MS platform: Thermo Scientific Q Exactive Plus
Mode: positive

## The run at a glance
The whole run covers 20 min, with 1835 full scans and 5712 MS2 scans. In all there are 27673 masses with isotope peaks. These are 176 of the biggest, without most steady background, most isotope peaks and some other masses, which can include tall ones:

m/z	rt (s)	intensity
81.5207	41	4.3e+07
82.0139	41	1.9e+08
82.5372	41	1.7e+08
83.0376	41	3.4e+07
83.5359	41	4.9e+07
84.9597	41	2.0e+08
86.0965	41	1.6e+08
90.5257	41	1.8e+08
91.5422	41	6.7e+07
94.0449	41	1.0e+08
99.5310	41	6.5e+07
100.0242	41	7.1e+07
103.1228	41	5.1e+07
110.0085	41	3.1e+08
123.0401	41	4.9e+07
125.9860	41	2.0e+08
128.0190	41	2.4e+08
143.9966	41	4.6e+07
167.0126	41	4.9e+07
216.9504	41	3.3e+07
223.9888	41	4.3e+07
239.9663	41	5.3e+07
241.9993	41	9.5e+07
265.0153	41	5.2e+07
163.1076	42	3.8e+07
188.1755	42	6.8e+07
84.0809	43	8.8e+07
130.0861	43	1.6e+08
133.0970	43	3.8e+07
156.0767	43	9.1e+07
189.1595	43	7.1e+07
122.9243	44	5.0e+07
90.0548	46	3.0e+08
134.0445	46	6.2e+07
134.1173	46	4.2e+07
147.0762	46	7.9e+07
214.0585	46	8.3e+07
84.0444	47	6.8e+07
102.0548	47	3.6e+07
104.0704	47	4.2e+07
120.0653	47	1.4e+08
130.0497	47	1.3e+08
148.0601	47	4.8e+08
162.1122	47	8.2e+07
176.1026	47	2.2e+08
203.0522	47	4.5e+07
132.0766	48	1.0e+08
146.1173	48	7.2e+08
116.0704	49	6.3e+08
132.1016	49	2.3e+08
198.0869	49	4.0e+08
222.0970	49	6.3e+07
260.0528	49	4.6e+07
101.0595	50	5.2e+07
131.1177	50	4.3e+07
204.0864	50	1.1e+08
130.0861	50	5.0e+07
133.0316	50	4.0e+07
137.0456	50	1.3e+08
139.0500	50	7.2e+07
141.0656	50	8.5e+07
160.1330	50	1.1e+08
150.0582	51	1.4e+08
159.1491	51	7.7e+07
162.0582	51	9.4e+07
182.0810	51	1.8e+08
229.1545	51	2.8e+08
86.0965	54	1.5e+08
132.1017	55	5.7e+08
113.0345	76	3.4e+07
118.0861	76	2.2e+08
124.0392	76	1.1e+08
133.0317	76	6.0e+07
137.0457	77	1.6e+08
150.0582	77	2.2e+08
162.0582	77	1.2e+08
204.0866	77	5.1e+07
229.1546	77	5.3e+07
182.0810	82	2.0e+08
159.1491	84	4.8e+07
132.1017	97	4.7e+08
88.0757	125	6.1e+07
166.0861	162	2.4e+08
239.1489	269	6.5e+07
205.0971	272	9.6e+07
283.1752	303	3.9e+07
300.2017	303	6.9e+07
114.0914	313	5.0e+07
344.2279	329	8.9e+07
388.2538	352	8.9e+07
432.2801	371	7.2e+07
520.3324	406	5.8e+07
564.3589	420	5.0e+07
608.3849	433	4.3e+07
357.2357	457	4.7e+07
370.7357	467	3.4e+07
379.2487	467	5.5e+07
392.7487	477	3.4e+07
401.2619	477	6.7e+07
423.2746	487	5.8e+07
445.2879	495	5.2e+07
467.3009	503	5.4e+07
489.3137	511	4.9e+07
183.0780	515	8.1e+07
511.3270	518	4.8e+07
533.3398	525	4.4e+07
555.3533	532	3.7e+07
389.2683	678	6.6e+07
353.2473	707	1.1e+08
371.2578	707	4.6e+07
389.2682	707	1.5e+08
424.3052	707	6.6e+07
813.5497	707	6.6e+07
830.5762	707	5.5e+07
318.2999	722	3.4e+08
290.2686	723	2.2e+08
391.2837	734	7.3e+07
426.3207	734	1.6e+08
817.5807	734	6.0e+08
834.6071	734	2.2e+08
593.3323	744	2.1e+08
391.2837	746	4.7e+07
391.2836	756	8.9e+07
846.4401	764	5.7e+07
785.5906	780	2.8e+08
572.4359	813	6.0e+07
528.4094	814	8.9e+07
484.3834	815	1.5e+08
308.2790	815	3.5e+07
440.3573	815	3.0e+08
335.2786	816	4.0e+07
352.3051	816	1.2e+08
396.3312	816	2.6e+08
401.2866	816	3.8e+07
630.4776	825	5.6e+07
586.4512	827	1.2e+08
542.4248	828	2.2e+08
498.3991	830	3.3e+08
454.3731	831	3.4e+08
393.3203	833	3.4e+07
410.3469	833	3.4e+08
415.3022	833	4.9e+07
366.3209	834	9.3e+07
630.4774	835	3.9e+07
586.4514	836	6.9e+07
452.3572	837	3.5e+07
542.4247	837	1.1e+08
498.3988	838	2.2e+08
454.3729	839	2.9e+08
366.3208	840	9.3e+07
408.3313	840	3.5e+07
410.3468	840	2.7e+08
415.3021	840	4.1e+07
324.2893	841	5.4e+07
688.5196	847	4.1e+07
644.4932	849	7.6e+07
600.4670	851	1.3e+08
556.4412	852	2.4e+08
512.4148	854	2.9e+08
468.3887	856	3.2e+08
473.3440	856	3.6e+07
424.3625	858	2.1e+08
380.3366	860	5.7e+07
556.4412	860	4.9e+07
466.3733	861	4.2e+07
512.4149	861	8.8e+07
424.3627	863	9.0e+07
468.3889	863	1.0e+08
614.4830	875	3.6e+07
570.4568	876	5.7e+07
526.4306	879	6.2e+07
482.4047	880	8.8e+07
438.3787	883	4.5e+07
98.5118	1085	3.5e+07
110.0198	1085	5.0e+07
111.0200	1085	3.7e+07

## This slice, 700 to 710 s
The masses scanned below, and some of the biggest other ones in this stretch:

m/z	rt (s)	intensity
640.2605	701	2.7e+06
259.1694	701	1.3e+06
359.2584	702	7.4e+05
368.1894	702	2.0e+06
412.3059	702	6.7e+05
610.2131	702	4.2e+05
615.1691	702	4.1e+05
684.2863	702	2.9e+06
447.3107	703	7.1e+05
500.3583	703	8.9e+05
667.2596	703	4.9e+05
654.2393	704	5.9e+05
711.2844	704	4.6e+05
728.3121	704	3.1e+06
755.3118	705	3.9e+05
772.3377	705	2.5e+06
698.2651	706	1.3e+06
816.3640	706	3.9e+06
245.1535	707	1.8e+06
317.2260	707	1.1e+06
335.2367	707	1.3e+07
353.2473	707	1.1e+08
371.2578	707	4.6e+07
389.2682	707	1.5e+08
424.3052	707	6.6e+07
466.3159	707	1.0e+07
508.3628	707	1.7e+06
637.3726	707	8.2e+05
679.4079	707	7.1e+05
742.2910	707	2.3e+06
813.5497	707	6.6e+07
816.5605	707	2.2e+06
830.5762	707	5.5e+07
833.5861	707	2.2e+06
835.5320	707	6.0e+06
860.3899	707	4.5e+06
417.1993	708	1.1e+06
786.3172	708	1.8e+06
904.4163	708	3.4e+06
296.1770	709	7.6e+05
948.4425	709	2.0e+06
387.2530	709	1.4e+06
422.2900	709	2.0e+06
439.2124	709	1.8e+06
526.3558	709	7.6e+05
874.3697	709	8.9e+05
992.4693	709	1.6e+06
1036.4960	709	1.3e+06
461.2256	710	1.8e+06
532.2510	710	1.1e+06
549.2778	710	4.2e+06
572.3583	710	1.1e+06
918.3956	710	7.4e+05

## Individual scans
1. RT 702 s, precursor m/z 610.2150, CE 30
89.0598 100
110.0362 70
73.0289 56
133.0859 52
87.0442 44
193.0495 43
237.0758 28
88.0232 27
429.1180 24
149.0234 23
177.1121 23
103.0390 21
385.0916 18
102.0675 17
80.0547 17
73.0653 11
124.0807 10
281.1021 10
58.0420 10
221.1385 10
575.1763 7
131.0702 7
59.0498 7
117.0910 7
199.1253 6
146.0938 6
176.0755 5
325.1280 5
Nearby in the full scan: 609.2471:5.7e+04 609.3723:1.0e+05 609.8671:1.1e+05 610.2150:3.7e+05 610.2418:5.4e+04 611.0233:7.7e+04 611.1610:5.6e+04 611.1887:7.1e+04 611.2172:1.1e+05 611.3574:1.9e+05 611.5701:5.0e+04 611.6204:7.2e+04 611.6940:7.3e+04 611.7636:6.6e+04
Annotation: By mass alone: 131.0702 C6H11O3+, 117.0910 C6H13O2+, 103.0390 C4H7O3+, 89.0598 C4H9O2+, 87.0442 C4H7O2+, 73.0653 C4H9O+, 73.0289 C3H5O2+, 59.0498 C3H7O+. Often a marker: 89.0598 (polyethylene glycol unit); isomers are possible. Ranked ion formulas (unconfirmed): C28H36NO14+ 0.26. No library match. The spectrum may be mixed.

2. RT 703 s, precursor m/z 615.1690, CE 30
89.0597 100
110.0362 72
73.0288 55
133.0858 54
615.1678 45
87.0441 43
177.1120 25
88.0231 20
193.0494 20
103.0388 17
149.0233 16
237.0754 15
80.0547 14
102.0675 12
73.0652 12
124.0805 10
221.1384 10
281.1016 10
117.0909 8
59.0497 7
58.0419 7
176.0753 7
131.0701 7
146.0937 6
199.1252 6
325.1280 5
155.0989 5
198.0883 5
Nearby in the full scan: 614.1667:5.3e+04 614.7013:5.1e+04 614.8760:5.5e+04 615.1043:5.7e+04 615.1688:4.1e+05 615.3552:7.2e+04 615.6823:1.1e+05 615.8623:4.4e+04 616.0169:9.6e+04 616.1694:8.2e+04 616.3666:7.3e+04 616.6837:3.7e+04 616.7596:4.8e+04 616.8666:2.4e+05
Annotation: Tentative composition C28H32NaO14+. This spectrum alone may not be enough to confirm it. The spectrum may be mixed.
Peak assignments: 615.1678 C28H32NaO14+ (precursor) | 325.1280 C16H21O7+ | 281.1016 C14H17O6+ | 237.0754 C12H13O5+ | 221.1384 C10H21O5+ | 193.0494 C10H9O4+ | 177.1120 C8H17O4+ | 149.0233 C8H5O3+ | 131.0701 C6H11O3+ | 117.0909 C6H13O2+ | 110.0362 C6H6O2+• | 103.0388 C4H7O3+ | 89.0597 C4H9O2+ | 87.0441 C4H7O2+ | 73.0652 C4H9O+ | 73.0288 C3H5O2+ | 59.0497 C3H7O+

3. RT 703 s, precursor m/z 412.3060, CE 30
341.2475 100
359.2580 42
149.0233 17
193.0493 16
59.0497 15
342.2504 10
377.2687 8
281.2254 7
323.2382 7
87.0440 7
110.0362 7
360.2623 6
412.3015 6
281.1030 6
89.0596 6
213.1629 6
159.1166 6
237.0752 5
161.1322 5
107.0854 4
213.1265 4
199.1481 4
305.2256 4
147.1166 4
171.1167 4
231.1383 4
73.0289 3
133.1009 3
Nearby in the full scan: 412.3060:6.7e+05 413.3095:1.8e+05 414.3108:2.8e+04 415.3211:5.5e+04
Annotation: [M+NH4]+ of C23H38O5; probably Norcholic acid, CC(CC(=O)O)C1CCC2C3C(O)CC4CC(O)CCC4(C)C3CC(O)C12C or a near isomer.
Peak assignments: 412.3015 C23H42NO5+ (precursor) | 377.2687 C23H37O4+ (loss of H2O + NH3) | 359.2580 C23H35O3+ (loss of 2 H2O + NH3) | 341.2475 C23H33O2+ | 323.2382 C23H31O+ | 281.2254 C21H29+ | 213.1629 C16H21+ | 213.1265 C15H17O+ | 199.1481 C15H19+ | 193.0493 C10H9O4+ | 161.1322 C12H17+ | 159.1166 C12H15+ | 149.0233 C8H5O3+ | 107.0854 C8H11+ | 87.0440 C4H7O2+ | 59.0497 C3H7O+
Chance of each structure for C23H38O5 [M+NH4]+: 0.28 Norcholic acid, CC(CC(=O)O)C1CCC2C3C(O)CC4CC(O)CCC4(C)C3CC(O)C12C | 0.07 CC(CCC(=O)O)C1CCC2C1C(O)CC1C2C(O)CC2CC(O)CCC21C | 0.05 CC(CCC(=O)O)C1CCC2C3C(O)CC4CC(O)CCC4C3CC(O)C12C | 0.03 Noravicholic acid, CC(CC(=O)O)C1C(O)CC2C3C(O)CC4CC(O)CCC4(C)C3CCC21C | 0.57 not listed

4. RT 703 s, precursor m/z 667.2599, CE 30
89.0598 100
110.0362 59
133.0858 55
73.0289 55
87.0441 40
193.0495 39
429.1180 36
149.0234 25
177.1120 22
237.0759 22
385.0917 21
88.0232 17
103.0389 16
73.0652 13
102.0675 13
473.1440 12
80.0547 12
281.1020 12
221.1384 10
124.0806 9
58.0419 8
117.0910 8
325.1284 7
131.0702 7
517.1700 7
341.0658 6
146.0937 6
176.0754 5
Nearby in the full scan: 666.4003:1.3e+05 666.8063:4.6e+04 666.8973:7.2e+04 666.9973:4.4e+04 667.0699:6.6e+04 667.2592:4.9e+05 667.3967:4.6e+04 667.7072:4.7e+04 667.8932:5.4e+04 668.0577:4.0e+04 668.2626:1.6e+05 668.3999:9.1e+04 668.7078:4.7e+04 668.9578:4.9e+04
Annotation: Tentative composition C32H43O15+.
Peak assignments: 517.1700 C26H29O11+ | 473.1440 C24H25O10+ | 429.1180 C22H21O9+ | 385.0917 C20H17O8+ | 341.0658 C18H13O7+ | 325.1284 C16H21O7+ | 281.1020 C14H17O6+ | 237.0759 C12H13O5+ | 221.1384 C10H21O5+ | 193.0495 C10H9O4+ | 177.1120 C8H17O4+ | 149.0234 C8H5O3+ | 131.0702 C6H11O3+ | 117.0910 C6H13O2+ | 110.0362 C6H6O2+• | 103.0389 C4H7O3+ | 89.0598 C4H9O2+ | 87.0441 C4H7O2+ | 73.0652 C4H9O+ | 73.0289 C3H5O2+

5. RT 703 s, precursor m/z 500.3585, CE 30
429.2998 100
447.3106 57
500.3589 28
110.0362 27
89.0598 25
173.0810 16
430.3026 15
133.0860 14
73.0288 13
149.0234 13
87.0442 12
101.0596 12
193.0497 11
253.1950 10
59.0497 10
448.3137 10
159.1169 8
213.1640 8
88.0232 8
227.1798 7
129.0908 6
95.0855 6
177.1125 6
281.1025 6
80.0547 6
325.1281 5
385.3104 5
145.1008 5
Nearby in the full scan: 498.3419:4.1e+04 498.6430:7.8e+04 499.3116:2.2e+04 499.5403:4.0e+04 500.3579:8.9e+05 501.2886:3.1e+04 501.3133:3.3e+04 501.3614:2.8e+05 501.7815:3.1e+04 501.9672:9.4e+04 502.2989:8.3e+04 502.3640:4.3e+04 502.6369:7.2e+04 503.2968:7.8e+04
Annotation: Tentative composition C27H50NO7+. This spectrum alone may not be enough to confirm it.
Peak assignments: 500.3589 C27H50NO7+ (precursor) | 447.3106 C27H43O5+ (loss of 2 H2O + NH3) | 429.2998 C27H41O4+ | 385.3104 C26H41O2+ | 253.1950 C19H25+ | 227.1798 C17H23+ | 213.1640 C16H21+ | 193.0497 C10H9O4+ | 173.0810 C8H13O4+ | 159.1169 C12H15+ | 149.0234 C8H5O3+ | 145.1008 C11H13+ | 129.0908 C7H13O2+ | 110.0362 C6H6O2+• | 101.0596 C5H9O2+ | 95.0855 C7H11+ | 87.0442 C4H7O2+ | 73.0288 C3H5O2+ | 59.0497 C3H7O+
Chance of each structure for C27H46O7 [M+NH4]+: 0.07 CC(CCC(=O)OCC(O)CO)C1CCC2C3C(O)CC4CC(O)CCC4(C)C3CC(O)C12C (in silico) | 0.04 CC(CCC(=O)OC(CO)CO)C1CCC2C3C(O)CC4CC(O)CCC4(C)C3CC(O)C12C (in silico) | 0.89 not listed

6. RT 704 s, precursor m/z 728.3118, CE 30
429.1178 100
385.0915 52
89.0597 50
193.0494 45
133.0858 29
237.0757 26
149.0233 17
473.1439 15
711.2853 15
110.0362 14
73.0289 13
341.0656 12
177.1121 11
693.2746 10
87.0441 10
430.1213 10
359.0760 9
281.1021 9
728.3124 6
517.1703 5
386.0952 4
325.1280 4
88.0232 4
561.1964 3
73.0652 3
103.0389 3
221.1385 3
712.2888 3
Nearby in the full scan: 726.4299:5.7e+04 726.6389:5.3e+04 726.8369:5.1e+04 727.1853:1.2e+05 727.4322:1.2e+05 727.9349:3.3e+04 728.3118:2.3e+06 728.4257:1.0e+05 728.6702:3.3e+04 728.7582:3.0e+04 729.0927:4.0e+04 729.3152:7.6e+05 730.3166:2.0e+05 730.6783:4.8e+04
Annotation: Ion C34H50NO16+, likely [M+NH4]+ of C34H46O16; structure open.
Peak assignments: 728.3124 C34H50NO16+ (precursor) | 711.2853 C34H47O16+ (loss of NH3) | 693.2746 C34H45O15+ (loss of H2O + NH3) | 385.0915 C20H17O8+ | 359.0760 C18H15O8+ | 341.0656 C18H13O7+ | 281.1021 C14H17O6+ | 237.0757 C12H13O5+ | 193.0494 C10H9O4+ | 177.1121 C8H17O4+ | 149.0233 C8H5O3+ | 110.0362 C6H6O2+• | 89.0597 C4H9O2+ | 87.0441 C4H7O2+ | 73.0289 C3H5O2+
Chance of each structure for C34H46O16 [M+NH4]+: 0.12 O=C(OCCOCCOCCOCCO)c1ccc(C(=O)OCCOC(=O)c2ccc(C(=O)OCCOCCOCCOCCO)cc2)cc1 (in silico) | 0.03 O=C(OCCOCCOCCOCCO)c1cccc(C(=O)OCCOC(=O)c2cccc(C(=O)OCCOCCOCCOCCO)c2)c1 (in silico) | 0.85 not listed

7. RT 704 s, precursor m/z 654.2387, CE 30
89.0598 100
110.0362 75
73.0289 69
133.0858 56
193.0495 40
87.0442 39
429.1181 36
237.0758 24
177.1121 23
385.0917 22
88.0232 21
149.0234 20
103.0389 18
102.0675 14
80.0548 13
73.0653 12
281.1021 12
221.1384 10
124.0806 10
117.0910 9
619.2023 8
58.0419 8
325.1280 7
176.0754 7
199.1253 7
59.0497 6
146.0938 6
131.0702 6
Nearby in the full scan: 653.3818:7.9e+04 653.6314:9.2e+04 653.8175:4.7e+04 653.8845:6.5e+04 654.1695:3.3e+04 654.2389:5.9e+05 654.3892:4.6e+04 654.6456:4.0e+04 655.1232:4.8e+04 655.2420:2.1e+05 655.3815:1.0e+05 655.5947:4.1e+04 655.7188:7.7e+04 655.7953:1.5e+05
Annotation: Ranked ion formulas (unconfirmed): C30H40NO15+ 0.80. The first would be C30H36O15 as [M+NH4]+. Assuming C30H40NO15+: assigned product ions: 619.2023 C30H35O14+, 429.1181 C22H21O9+, 385.0917 C20H17O8+, 325.1280 C16H21O7+, 281.1021 C14H17O6+, 237.0758 C12H13O5+, 221.1384 C10H21O5+, 193.0495 C10H9O4+, 177.1121 C8H17O4+, 149.0234 C8H5O3+, 131.0702 C6H11O3+, 117.0910 C6H13O2+, 103.0389 C4H7O3+, 89.0598 C4H9O2+, 87.0442 C4H7O2+, 73.0653 C4H9O+, 73.0289 C3H5O2+, 59.0497 C3H7O+. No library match.

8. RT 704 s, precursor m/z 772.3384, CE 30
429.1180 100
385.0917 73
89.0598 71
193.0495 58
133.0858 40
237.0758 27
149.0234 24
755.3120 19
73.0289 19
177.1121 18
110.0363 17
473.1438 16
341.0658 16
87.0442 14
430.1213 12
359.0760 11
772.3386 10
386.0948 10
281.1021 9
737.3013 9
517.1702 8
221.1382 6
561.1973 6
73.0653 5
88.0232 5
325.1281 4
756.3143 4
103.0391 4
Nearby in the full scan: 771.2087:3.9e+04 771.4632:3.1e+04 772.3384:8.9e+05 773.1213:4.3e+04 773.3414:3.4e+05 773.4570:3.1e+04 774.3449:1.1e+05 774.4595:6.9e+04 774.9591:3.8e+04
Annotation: Ion C36H54NO17+, likely [M+NH4]+ of C36H50O17; structure open.
Peak assignments: 772.3386 C36H54NO17+ (precursor) | 755.3120 C36H51O17+ (loss of NH3) | 737.3013 C36H49O16+ (loss of H2O + NH3) | 385.0917 C20H17O8+ | 359.0760 C18H15O8+ | 341.0658 C18H13O7+ | 325.1281 C16H21O7+ | 281.1021 C14H17O6+ | 237.0758 C12H13O5+ | 221.1382 C10H21O5+ | 193.0495 C10H9O4+ | 177.1121 C8H17O4+ | 149.0234 C8H5O3+ | 110.0363 C6H6O2+• | 89.0598 C4H9O2+ | 87.0442 C4H7O2+ | 73.0653 C4H9O+ | 73.0289 C3H5O2+

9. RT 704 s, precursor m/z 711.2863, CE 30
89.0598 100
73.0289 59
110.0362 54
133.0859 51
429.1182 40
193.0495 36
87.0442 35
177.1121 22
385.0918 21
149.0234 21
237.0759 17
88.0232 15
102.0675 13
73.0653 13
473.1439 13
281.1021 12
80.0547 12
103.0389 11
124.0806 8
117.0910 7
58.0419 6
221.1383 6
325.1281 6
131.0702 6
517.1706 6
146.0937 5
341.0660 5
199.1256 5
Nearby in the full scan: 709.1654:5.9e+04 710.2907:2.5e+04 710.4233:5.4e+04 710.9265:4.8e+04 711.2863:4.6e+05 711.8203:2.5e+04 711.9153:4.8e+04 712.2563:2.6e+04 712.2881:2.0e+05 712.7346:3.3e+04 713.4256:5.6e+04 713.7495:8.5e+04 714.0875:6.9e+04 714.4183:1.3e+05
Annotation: Comes out with scan 6, and the two masses fit one molecule, C34H46O16, as [M+NH4]+ there and [M+H]+ here. So this ion is probably C34H47O16+.
Peak assignments: 517.1706 C26H29O11+ | 473.1439 C24H25O10+ | 429.1182 C22H21O9+ | 385.0918 C20H17O8+ | 341.0660 C18H13O7+ | 325.1281 C16H21O7+ | 281.1021 C14H17O6+ | 237.0759 C12H13O5+ | 221.1383 C10H21O5+ | 193.0495 C10H9O4+ | 177.1121 C8H17O4+ | 149.0234 C8H5O3+ | 131.0702 C6H11O3+ | 117.0910 C6H13O2+ | 110.0362 C6H6O2+• | 103.0389 C4H7O3+ | 89.0598 C4H9O2+ | 87.0442 C4H7O2+ | 73.0653 C4H9O+ | 73.0289 C3H5O2+
Chance of each structure for C34H46O16 [M+H]+: 0.10 O=C(OCCOCCOCCOCCO)c1ccc(C(=O)OCCOC(=O)c2ccc(C(=O)OCCOCCOCCOCCO)cc2)cc1 (in silico) | 0.90 not listed

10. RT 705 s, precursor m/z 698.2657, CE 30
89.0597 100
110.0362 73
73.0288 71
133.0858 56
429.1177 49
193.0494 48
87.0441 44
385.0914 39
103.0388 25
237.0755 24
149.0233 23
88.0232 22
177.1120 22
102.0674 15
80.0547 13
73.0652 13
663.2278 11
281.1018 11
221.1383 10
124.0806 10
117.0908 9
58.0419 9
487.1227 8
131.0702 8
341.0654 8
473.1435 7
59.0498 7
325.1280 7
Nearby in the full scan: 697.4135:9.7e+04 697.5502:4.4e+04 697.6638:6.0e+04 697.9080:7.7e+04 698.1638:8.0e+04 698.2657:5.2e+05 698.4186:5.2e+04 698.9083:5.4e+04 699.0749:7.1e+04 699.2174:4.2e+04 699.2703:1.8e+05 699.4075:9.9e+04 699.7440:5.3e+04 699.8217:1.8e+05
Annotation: Neutral losses: H2O + NH3 to 663.2278. Ranked ion formulas (unconfirmed): C32H44NO16+ 0.82. The first would be C32H40O16 as [M+NH4]+. Assuming C32H44NO16+: assigned ions: 663.2278 C32H39O15+, 473.1435 C24H25O10+, 429.1177 C22H21O9+, 385.0914 C20H17O8+, 341.0654 C18H13O7+, 325.1280 C16H21O7+, 281.1018 C14H17O6+, 237.0755 C12H13O5+, 221.1383 C10H21O5+, 193.0494 C10H9O4+, 177.1120 C8H17O4+, 149.0233 C8H5O3+, 131.0702 C6H11O3+, 117.0908 C6H13O2+, 103.0388 C4H7O3+, 89.0597 C4H9O2+, 87.0441 C4H7O2+, 73.0652 C4H9O+, 73.0288 C3H5O2+, 59.0498 C3H7O+. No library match.

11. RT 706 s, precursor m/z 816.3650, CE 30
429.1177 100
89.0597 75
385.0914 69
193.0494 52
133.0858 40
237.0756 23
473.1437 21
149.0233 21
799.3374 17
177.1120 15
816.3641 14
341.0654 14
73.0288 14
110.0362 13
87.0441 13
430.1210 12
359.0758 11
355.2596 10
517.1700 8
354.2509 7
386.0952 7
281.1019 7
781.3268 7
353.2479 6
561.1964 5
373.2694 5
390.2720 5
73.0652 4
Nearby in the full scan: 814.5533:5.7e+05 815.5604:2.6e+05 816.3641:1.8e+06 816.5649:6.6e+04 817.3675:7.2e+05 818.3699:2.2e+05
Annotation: Ion C38H58NO18+, likely [M+NH4]+ of C38H54O18; structure open.
Peak assignments: 816.3641 C38H58NO18+ (precursor) | 799.3374 C38H55O18+ (loss of NH3) | 781.3268 C38H53O17+ (loss of H2O + NH3) | 429.1177 C22H21O9+ | 385.0914 C20H17O8+ | 359.0758 C18H15O8+ | 353.2479 C24H33O2+ | 341.0654 C18H13O7+ | 281.1019 C14H17O6+ | 237.0756 C12H13O5+ | 193.0494 C10H9O4+ | 177.1120 C8H17O4+ | 149.0233 C8H5O3+ | 110.0362 C6H6O2+• | 89.0597 C4H9O2+ | 87.0441 C4H7O2+ | 73.0652 C4H9O+ | 73.0288 C3H5O2+

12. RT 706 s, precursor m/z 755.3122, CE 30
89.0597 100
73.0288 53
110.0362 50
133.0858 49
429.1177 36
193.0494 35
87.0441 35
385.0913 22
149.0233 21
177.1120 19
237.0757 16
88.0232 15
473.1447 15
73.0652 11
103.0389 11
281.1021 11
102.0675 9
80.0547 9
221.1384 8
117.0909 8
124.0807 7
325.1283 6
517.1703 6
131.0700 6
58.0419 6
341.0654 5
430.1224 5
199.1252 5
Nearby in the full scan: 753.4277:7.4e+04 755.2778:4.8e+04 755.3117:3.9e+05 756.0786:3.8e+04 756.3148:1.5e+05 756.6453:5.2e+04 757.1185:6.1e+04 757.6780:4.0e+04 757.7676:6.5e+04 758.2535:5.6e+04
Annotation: Comes out with scan 8, and the two masses fit one molecule, C36H50O17, as [M+NH4]+ there and [M+H]+ here. The ion is then C36H51O17+.
Peak assignments: 517.1703 C26H29O11+ | 473.1447 C24H25O10+ | 429.1177 C22H21O9+ | 385.0913 C20H17O8+ | 341.0654 C18H13O7+ | 325.1283 C16H21O7+ | 281.1021 C14H17O6+ | 237.0757 C12H13O5+ | 221.1384 C10H21O5+ | 193.0494 C10H9O4+ | 177.1120 C8H17O4+ | 149.0233 C8H5O3+ | 131.0700 C6H11O3+ | 117.0909 C6H13O2+ | 110.0362 C6H6O2+• | 103.0389 C4H7O3+ | 89.0597 C4H9O2+ | 87.0441 C4H7O2+ | 73.0652 C4H9O+ | 73.0288 C3H5O2+

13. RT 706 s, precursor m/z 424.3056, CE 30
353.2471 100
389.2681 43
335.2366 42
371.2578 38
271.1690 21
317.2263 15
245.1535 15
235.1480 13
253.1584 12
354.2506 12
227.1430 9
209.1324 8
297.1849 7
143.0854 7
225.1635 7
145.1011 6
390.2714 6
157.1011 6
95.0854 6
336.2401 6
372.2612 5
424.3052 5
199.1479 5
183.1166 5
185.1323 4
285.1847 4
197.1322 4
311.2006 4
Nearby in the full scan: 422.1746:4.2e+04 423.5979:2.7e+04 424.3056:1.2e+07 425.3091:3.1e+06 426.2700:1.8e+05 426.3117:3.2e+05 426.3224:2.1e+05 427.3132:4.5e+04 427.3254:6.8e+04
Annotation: Tentatively 7-Ketodeoxycholic acid, CC(CCC(=O)O)C1CCC2C3C(=O)CC4CC(O)CCC4(C)C3CC(O)C12C (C24H38O5, [M+NH4]+). Likely class: Steroids and steroid derivatives.
Peak assignments: 424.3052 C24H42NO5+ (precursor) | 389.2681 C24H37O4+ (loss of H2O + NH3) | 371.2578 C24H35O3+ (loss of 2 H2O + NH3) | 353.2471 C24H33O2+ | 335.2366 C24H31O+ | 311.2006 C21H27O2+ | 227.1430 C16H19O+ | 225.1635 C17H21+ | 209.1324 C16H17+ | 199.1479 C15H19+ | 197.1322 C15H17+ | 185.1323 C14H17+ | 183.1166 C14H15+ | 157.1011 C12H13+ | 145.1011 C11H13+ | 143.0854 C11H11+ | 95.0854 C7H11+
Chance of each structure for C24H38O5 [M+NH4]+: 0.67 7-Ketodeoxycholic acid, CC(CCC(=O)O)C1CCC2C3C(=O)CC4CC(O)CCC4(C)C3CC(O)C12C | 0.33 not listed

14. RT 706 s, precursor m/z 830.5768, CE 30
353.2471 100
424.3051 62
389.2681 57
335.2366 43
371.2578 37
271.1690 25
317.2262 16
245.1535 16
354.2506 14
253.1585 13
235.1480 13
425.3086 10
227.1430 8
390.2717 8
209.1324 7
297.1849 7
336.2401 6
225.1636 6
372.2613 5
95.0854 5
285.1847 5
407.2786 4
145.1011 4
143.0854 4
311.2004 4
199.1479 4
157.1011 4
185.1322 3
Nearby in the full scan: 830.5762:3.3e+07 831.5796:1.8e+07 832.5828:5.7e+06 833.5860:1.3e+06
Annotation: Elutes with scan 13, and the two masses fit one molecule, C24H38O5, as [M+NH4]+ there and [2M+NH4]+ here. Going by this scan only: Tentatively 3-alpha-7-beta-12-keto, CC(CCC(=O)O)C1CCC2C3C(O)CC4CC(O)CCC4(C)C3CC(=O)C12C (C24H38O5, [2M+NH4]+). This ion alone may not settle the call.
Peak assignments: 424.3051 C24H42NO5+ | 407.2786 C24H39O5+ | 389.2681 C24H37O4+ | 371.2578 C24H35O3+ | 353.2471 C24H33O2+ | 335.2366 C24H31O+ | 317.2262 C24H29+ | 311.2004 C21H27O2+ | 297.1849 C20H25O2+ | 285.1847 C19H25O2+ | 271.1690 C18H23O2+ | 253.1585 C18H21O+ | 245.1535 C16H21O2+ | 235.1480 C18H19+ | 227.1430 C16H19O+ | 225.1636 C17H21+ | 209.1324 C16H17+ | 145.1011 C11H13+ | 143.0854 C11H11+ | 95.0854 C7H11+

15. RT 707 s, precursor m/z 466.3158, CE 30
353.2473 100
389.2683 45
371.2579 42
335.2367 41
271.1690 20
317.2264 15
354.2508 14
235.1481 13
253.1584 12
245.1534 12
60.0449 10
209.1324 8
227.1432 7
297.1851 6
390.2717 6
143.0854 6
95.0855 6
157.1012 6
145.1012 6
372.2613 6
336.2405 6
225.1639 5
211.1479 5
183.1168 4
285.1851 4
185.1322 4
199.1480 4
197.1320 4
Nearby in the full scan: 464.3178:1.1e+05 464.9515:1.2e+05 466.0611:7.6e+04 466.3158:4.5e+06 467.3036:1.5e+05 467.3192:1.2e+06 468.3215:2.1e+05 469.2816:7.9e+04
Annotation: Ion C26H44NO6+, likely [M+NH4]+ of C26H40O6; structure open. Likely class: Steroids and steroid derivatives.
Peak assignments: 389.2683 C24H37O4+ (loss of C2H7NO2) | 371.2579 C24H35O3+ | 353.2473 C24H33O2+ | 335.2367 C24H31O+ | 317.2264 C24H29+ | 253.1584 C18H21O+ | 245.1534 C16H21O2+ | 235.1481 C18H19+ | 227.1432 C16H19O+ | 225.1639 C17H21+ | 211.1479 C16H19+ | 209.1324 C16H17+ | 199.1480 C15H19+ | 197.1320 C15H17+ | 185.1322 C14H17+ | 183.1168 C14H15+ | 157.1012 C12H13+ | 145.1012 C11H13+ | 143.0854 C11H11+ | 95.0855 C7H11+

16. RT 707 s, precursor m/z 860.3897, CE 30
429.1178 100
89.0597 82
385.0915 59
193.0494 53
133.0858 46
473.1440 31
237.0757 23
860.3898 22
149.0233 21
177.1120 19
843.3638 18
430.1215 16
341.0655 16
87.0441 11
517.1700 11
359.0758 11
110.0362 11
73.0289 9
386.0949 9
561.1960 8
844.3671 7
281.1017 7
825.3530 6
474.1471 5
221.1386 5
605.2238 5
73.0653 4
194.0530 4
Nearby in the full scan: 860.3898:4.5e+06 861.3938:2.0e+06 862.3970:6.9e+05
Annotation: Ion C40H62NO19+, likely [M+NH4]+ of C40H58O19; structure open.
Peak assignments: 860.3898 C40H62NO19+ (precursor) | 843.3638 C40H59O19+ (loss of NH3) | 825.3530 C40H57O18+ (loss of H2O + NH3) | 473.1440 C24H25O10+ | 429.1178 C22H21O9+ | 385.0915 C20H17O8+ | 359.0758 C18H15O8+ | 341.0655 C18H13O7+ | 281.1017 C14H17O6+ | 237.0757 C12H13O5+ | 221.1386 C10H21O5+ | 193.0494 C10H9O4+ | 177.1120 C8H17O4+ | 149.0233 C8H5O3+ | 110.0362 C6H6O2+• | 89.0597 C4H9O2+ | 87.0441 C4H7O2+ | 73.0289 C3H5O2+

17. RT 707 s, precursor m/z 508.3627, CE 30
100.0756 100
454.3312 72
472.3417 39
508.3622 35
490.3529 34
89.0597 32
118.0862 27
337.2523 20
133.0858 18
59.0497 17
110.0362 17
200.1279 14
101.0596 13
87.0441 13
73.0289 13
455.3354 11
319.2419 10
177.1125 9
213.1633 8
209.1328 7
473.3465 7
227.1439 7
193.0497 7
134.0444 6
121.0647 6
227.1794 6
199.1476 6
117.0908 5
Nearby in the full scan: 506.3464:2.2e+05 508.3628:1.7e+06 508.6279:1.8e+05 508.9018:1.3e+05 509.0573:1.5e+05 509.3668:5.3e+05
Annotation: [M+H]+ of C29H49NO6; probably Val-CA, CC(C)C(NC(=O)CCC(C)C1CCC2C3C(O)CC4CC(O)CCC4(C)C3CC(O)C12C)C(=O)O or a near isomer.
Peak assignments: 508.3622 C29H50NO6+ (precursor) | 490.3529 C29H48NO5+ (loss of H2O) | 472.3417 C29H46NO4+ (loss of 2 H2O) | 454.3312 C29H44NO3+ (loss of 3 H2O) | 227.1794 C17H23+ | 227.1439 C16H19O+ | 213.1633 C16H21+ | 209.1328 C16H17+ | 200.1279 C10H18NO3+ | 199.1476 C15H19+ | 193.0497 C10H9O4+ | 134.0444 C4H8NO4+ | 121.0647 C8H9O+ | 118.0862 C5H12NO2+ | 117.0908 C6H13O2+ | 110.0362 C6H6O2+• | 101.0596 C5H9O2+ | 100.0756 C5H10NO+ | 87.0441 C4H7O2+ | 73.0289 C3H5O2+ | 59.0497 C3H7O+

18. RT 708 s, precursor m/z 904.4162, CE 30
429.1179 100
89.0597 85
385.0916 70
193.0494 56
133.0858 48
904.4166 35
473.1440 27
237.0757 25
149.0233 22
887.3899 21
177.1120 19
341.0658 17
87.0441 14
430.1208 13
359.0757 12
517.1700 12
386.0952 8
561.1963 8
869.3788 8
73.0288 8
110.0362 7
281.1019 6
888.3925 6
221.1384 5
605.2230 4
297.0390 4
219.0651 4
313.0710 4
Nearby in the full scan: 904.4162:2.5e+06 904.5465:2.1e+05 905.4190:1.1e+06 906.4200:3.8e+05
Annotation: Ion C42H66NO20+, likely [M+NH4]+ of C42H62O20; structure open. Likely class: Benzene and substituted derivatives.
Peak assignments: 904.4166 C42H66NO20+ (precursor) | 887.3899 C42H63O20+ (loss of NH3) | 869.3788 C42H61O19+ (loss of H2O + NH3) | 473.1440 C24H25O10+ | 429.1179 C22H21O9+ | 385.0916 C20H17O8+ | 359.0757 C18H15O8+ | 341.0658 C18H13O7+ | 297.0390 C16H9O6+ | 281.1019 C14H17O6+ | 237.0757 C12H13O5+ | 221.1384 C10H21O5+ | 219.0651 C12H11O4+ | 193.0494 C10H9O4+ | 177.1120 C8H17O4+ | 149.0233 C8H5O3+ | 89.0597 C4H9O2+ | 87.0441 C4H7O2+ | 73.0288 C3H5O2+
Chance of each structure for C42H62O20 [M+NH4]+: 0.06 O=C(OCCOCCOCCOCCOCCOCCO)c1ccc(C(=O)OCCOC(=O)c2ccc(C(=O)OCCOCCOCCOCCOCCOCCO)cc2)cc1 (in silico) | 0.04 O=C(OCCOCCOCCOCCOCCOCCO)c1cccc(C(=O)OCCOC(=O)c2cccc(C(=O)OCCOCCOCCOCCOCCOCCO)c2)c1 (in silico) | 0.90 not listed

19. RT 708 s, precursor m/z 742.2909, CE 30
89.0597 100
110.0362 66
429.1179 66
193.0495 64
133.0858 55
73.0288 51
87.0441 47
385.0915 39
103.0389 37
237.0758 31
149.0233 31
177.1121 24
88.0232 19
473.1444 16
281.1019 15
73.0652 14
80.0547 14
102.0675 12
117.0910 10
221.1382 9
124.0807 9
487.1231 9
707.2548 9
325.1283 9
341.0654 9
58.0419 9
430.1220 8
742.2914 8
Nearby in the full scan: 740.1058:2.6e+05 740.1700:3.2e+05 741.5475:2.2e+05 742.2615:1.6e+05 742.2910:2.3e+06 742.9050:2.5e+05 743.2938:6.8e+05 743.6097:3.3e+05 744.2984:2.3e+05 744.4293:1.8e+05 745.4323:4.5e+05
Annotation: Ion C34H48NO17+, likely [M+NH4]+ of C34H44O17; structure open.
Peak assignments: 742.2914 C34H48NO17+ (precursor) | 707.2548 C34H43O16+ (loss of H2O + NH3) | 473.1444 C24H25O10+ | 429.1179 C22H21O9+ | 385.0915 C20H17O8+ | 341.0654 C18H13O7+ | 325.1283 C16H21O7+ | 281.1019 C14H17O6+ | 237.0758 C12H13O5+ | 221.1382 C10H21O5+ | 193.0495 C10H9O4+ | 177.1121 C8H17O4+ | 149.0233 C8H5O3+ | 117.0910 C6H13O2+ | 110.0362 C6H6O2+• | 103.0389 C4H7O3+ | 89.0597 C4H9O2+ | 87.0441 C4H7O2+ | 73.0652 C4H9O+ | 73.0288 C3H5O2+

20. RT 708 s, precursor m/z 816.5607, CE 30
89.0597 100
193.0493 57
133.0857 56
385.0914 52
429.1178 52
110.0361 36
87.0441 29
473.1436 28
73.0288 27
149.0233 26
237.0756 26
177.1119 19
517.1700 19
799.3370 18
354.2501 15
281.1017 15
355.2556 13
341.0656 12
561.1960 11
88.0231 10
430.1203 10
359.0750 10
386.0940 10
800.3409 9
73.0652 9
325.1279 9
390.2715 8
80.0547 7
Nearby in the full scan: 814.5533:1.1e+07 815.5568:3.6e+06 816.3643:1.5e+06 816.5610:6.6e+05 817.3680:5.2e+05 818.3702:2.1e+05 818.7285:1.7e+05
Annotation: By mass alone: 89.0597 C4H9O2+, 87.0441 C4H7O2+, 73.0652 C4H9O+, 73.0288 C3H5O2+. Often a marker: 89.0597 (polyethylene glycol unit); isomers are possible. No confident formula. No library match. The spectrum may be mixed.

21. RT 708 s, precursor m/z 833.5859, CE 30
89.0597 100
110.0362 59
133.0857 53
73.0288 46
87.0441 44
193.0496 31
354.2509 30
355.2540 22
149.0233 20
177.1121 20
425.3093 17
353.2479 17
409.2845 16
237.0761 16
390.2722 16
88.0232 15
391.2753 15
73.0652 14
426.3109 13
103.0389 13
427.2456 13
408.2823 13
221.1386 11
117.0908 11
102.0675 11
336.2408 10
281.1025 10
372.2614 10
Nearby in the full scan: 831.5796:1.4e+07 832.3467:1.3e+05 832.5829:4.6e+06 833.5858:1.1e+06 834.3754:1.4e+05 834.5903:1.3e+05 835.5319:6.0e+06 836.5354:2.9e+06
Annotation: By mass alone: 117.0908 C6H13O2+, 103.0389 C4H7O3+, 89.0597 C4H9O2+, 87.0441 C4H7O2+, 73.0652 C4H9O+, 73.0288 C3H5O2+. Often a marker: 89.0597 (polyethylene glycol unit); isomers are possible. No confident formula. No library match.

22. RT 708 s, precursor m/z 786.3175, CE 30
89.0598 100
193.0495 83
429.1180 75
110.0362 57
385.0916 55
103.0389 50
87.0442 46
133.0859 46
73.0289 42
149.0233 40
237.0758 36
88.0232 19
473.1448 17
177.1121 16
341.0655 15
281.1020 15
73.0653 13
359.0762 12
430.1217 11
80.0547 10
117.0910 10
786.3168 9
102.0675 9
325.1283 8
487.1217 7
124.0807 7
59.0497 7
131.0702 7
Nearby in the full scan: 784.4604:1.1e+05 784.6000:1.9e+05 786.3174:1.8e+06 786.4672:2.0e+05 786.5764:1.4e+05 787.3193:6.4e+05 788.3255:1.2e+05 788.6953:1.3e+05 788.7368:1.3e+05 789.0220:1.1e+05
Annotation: Ion C36H52NO18+, likely [M+NH4]+ of C36H48O18; structure open.
Peak assignments: 786.3168 C36H52NO18+ (precursor) | 473.1448 C24H25O10+ | 429.1180 C22H21O9+ | 385.0916 C20H17O8+ | 359.0762 C18H15O8+ | 341.0655 C18H13O7+ | 325.1283 C16H21O7+ | 281.1020 C14H17O6+ | 237.0758 C12H13O5+ | 193.0495 C10H9O4+ | 177.1121 C8H17O4+ | 149.0233 C8H5O3+ | 131.0702 C6H11O3+ | 117.0910 C6H13O2+ | 110.0362 C6H6O2+• | 103.0389 C4H7O3+ | 89.0598 C4H9O2+ | 87.0442 C4H7O2+ | 73.0653 C4H9O+ | 73.0289 C3H5O2+ | 59.0497 C3H7O+

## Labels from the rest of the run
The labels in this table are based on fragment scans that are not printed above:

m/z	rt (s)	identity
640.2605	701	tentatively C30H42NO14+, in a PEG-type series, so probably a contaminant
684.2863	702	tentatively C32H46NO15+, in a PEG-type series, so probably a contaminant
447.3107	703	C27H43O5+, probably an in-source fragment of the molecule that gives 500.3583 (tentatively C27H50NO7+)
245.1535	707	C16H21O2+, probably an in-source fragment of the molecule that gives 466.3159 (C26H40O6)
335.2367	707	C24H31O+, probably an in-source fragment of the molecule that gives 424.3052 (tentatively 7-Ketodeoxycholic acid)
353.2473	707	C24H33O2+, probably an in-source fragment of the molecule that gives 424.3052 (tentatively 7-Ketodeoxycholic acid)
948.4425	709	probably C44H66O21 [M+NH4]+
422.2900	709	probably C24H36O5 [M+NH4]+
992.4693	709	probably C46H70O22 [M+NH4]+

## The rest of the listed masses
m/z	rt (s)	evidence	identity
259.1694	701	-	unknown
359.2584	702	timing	probably [M+H-2H2O]+ of the molecule that gives 412.3059 (likely Norcholic acid or an isomer)
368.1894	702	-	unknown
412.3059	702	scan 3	likely Norcholic acid or an isomer, C23H38O5 [M+NH4]+
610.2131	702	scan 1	unknown
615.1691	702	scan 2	tentatively C28H32NaO14+ (the spectrum may be mixed)
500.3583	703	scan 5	tentatively C27H50NO7+
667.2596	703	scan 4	tentatively C32H43O15+
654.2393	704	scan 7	unknown
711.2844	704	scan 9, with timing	probably [M+H]+ of the molecule that gives 728.3121 (C34H46O16), in a PEG-type series, so probably a contaminant
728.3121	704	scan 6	probably C34H46O16 [M+NH4]+, in a PEG-type series, so probably a contaminant
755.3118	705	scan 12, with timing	probably [M+H]+ of the molecule that gives 772.3377 (C36H50O17), in a PEG-type series, so probably a contaminant
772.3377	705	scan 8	probably C36H50O17 [M+NH4]+, in a PEG-type series, so probably a contaminant
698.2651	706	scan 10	unknown
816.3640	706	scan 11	probably C38H54O18 [M+NH4]+, in a PEG-type series, so probably a contaminant
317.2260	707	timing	probably an in-source fragment of the molecule that gives 466.3159 (C26H40O6)
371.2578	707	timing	probably [M+H-2H2O]+ of the molecule that gives 424.3052 (tentatively 7-Ketodeoxycholic acid)
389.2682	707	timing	probably [M+H-H2O]+ of the molecule that gives 424.3052 (tentatively 7-Ketodeoxycholic acid)
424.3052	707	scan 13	tentatively 7-Ketodeoxycholic acid, C24H38O5 [M+NH4]+
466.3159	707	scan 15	probably C26H40O6 [M+NH4]+
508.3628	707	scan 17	likely Val-CA or an isomer, C29H49NO6 [M+H]+
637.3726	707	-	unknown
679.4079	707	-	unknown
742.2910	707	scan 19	probably C34H44O17 [M+NH4]+
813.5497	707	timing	probably [2M+H]+ of the molecule that gives 424.3052 (tentatively 7-Ketodeoxycholic acid)
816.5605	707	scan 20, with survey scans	probably an isotope peak of 813.5497
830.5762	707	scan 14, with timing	tentatively 3-alpha-7-beta-12-keto, C24H38O5 [2M+NH4]+, though it may just be [2M+NH4]+ of the molecule that gives 424.3052 (tentatively 7-Ketodeoxycholic acid)
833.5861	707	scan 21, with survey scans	probably an isotope peak of 830.5762
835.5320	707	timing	probably [2M+Na]+ of the molecule that gives 424.3052 (tentatively 7-Ketodeoxycholic acid)
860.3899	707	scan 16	probably C40H58O19 [M+NH4]+, in a PEG-type series, so probably a contaminant
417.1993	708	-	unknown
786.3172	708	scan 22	probably C36H48O18 [M+NH4]+
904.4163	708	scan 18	probably C42H62O20 [M+NH4]+, in a PEG-type series, so probably a contaminant
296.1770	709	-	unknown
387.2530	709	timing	probably [M+H-H2O]+ of the molecule that gives 422.2900 (C24H36O5)
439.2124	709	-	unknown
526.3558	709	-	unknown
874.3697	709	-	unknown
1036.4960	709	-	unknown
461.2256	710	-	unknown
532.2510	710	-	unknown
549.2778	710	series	probably a PEG-type polymer or detergent, one of a series 44.026 Da apart in neutral mass
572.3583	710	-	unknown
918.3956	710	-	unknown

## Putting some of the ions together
- At 702 s, 2 masses probably come from one molecule, likely Norcholic acid or an isomer (C23H38O5): 412.3059 [M+NH4]+ and 359.2584 [M+H-2H2O]+.
- At 704 s, 2 masses probably come from one molecule, C34H46O16, in a PEG-type series, so probably a contaminant: 728.3121 [M+NH4]+ and 711.2844 [M+H]+.
- At 705 s, 2 masses probably come from one molecule, C36H50O17, in a PEG-type series, so probably a contaminant: 772.3377 [M+NH4]+ and 755.3118 [M+H]+.
- At 707 s, 7 masses probably come from one molecule, tentatively 7-Ketodeoxycholic acid (C24H38O5): 424.3052 [M+NH4]+, 389.2682 [M+H-H2O]+, 371.2578 [M+H-2H2O]+, 813.5497 [2M+H]+, 835.5320 [2M+Na]+, 335.2367 fragment and 353.2473 fragment.
- At 707 s, 3 masses probably come from one molecule, C26H40O6: 466.3159 [M+NH4]+, 245.1535 fragment and 317.2260 fragment.
- At 709 s, 2 masses probably come from one molecule, C24H36O5: 422.2900 [M+NH4]+ and 387.2530 [M+H-H2O]+.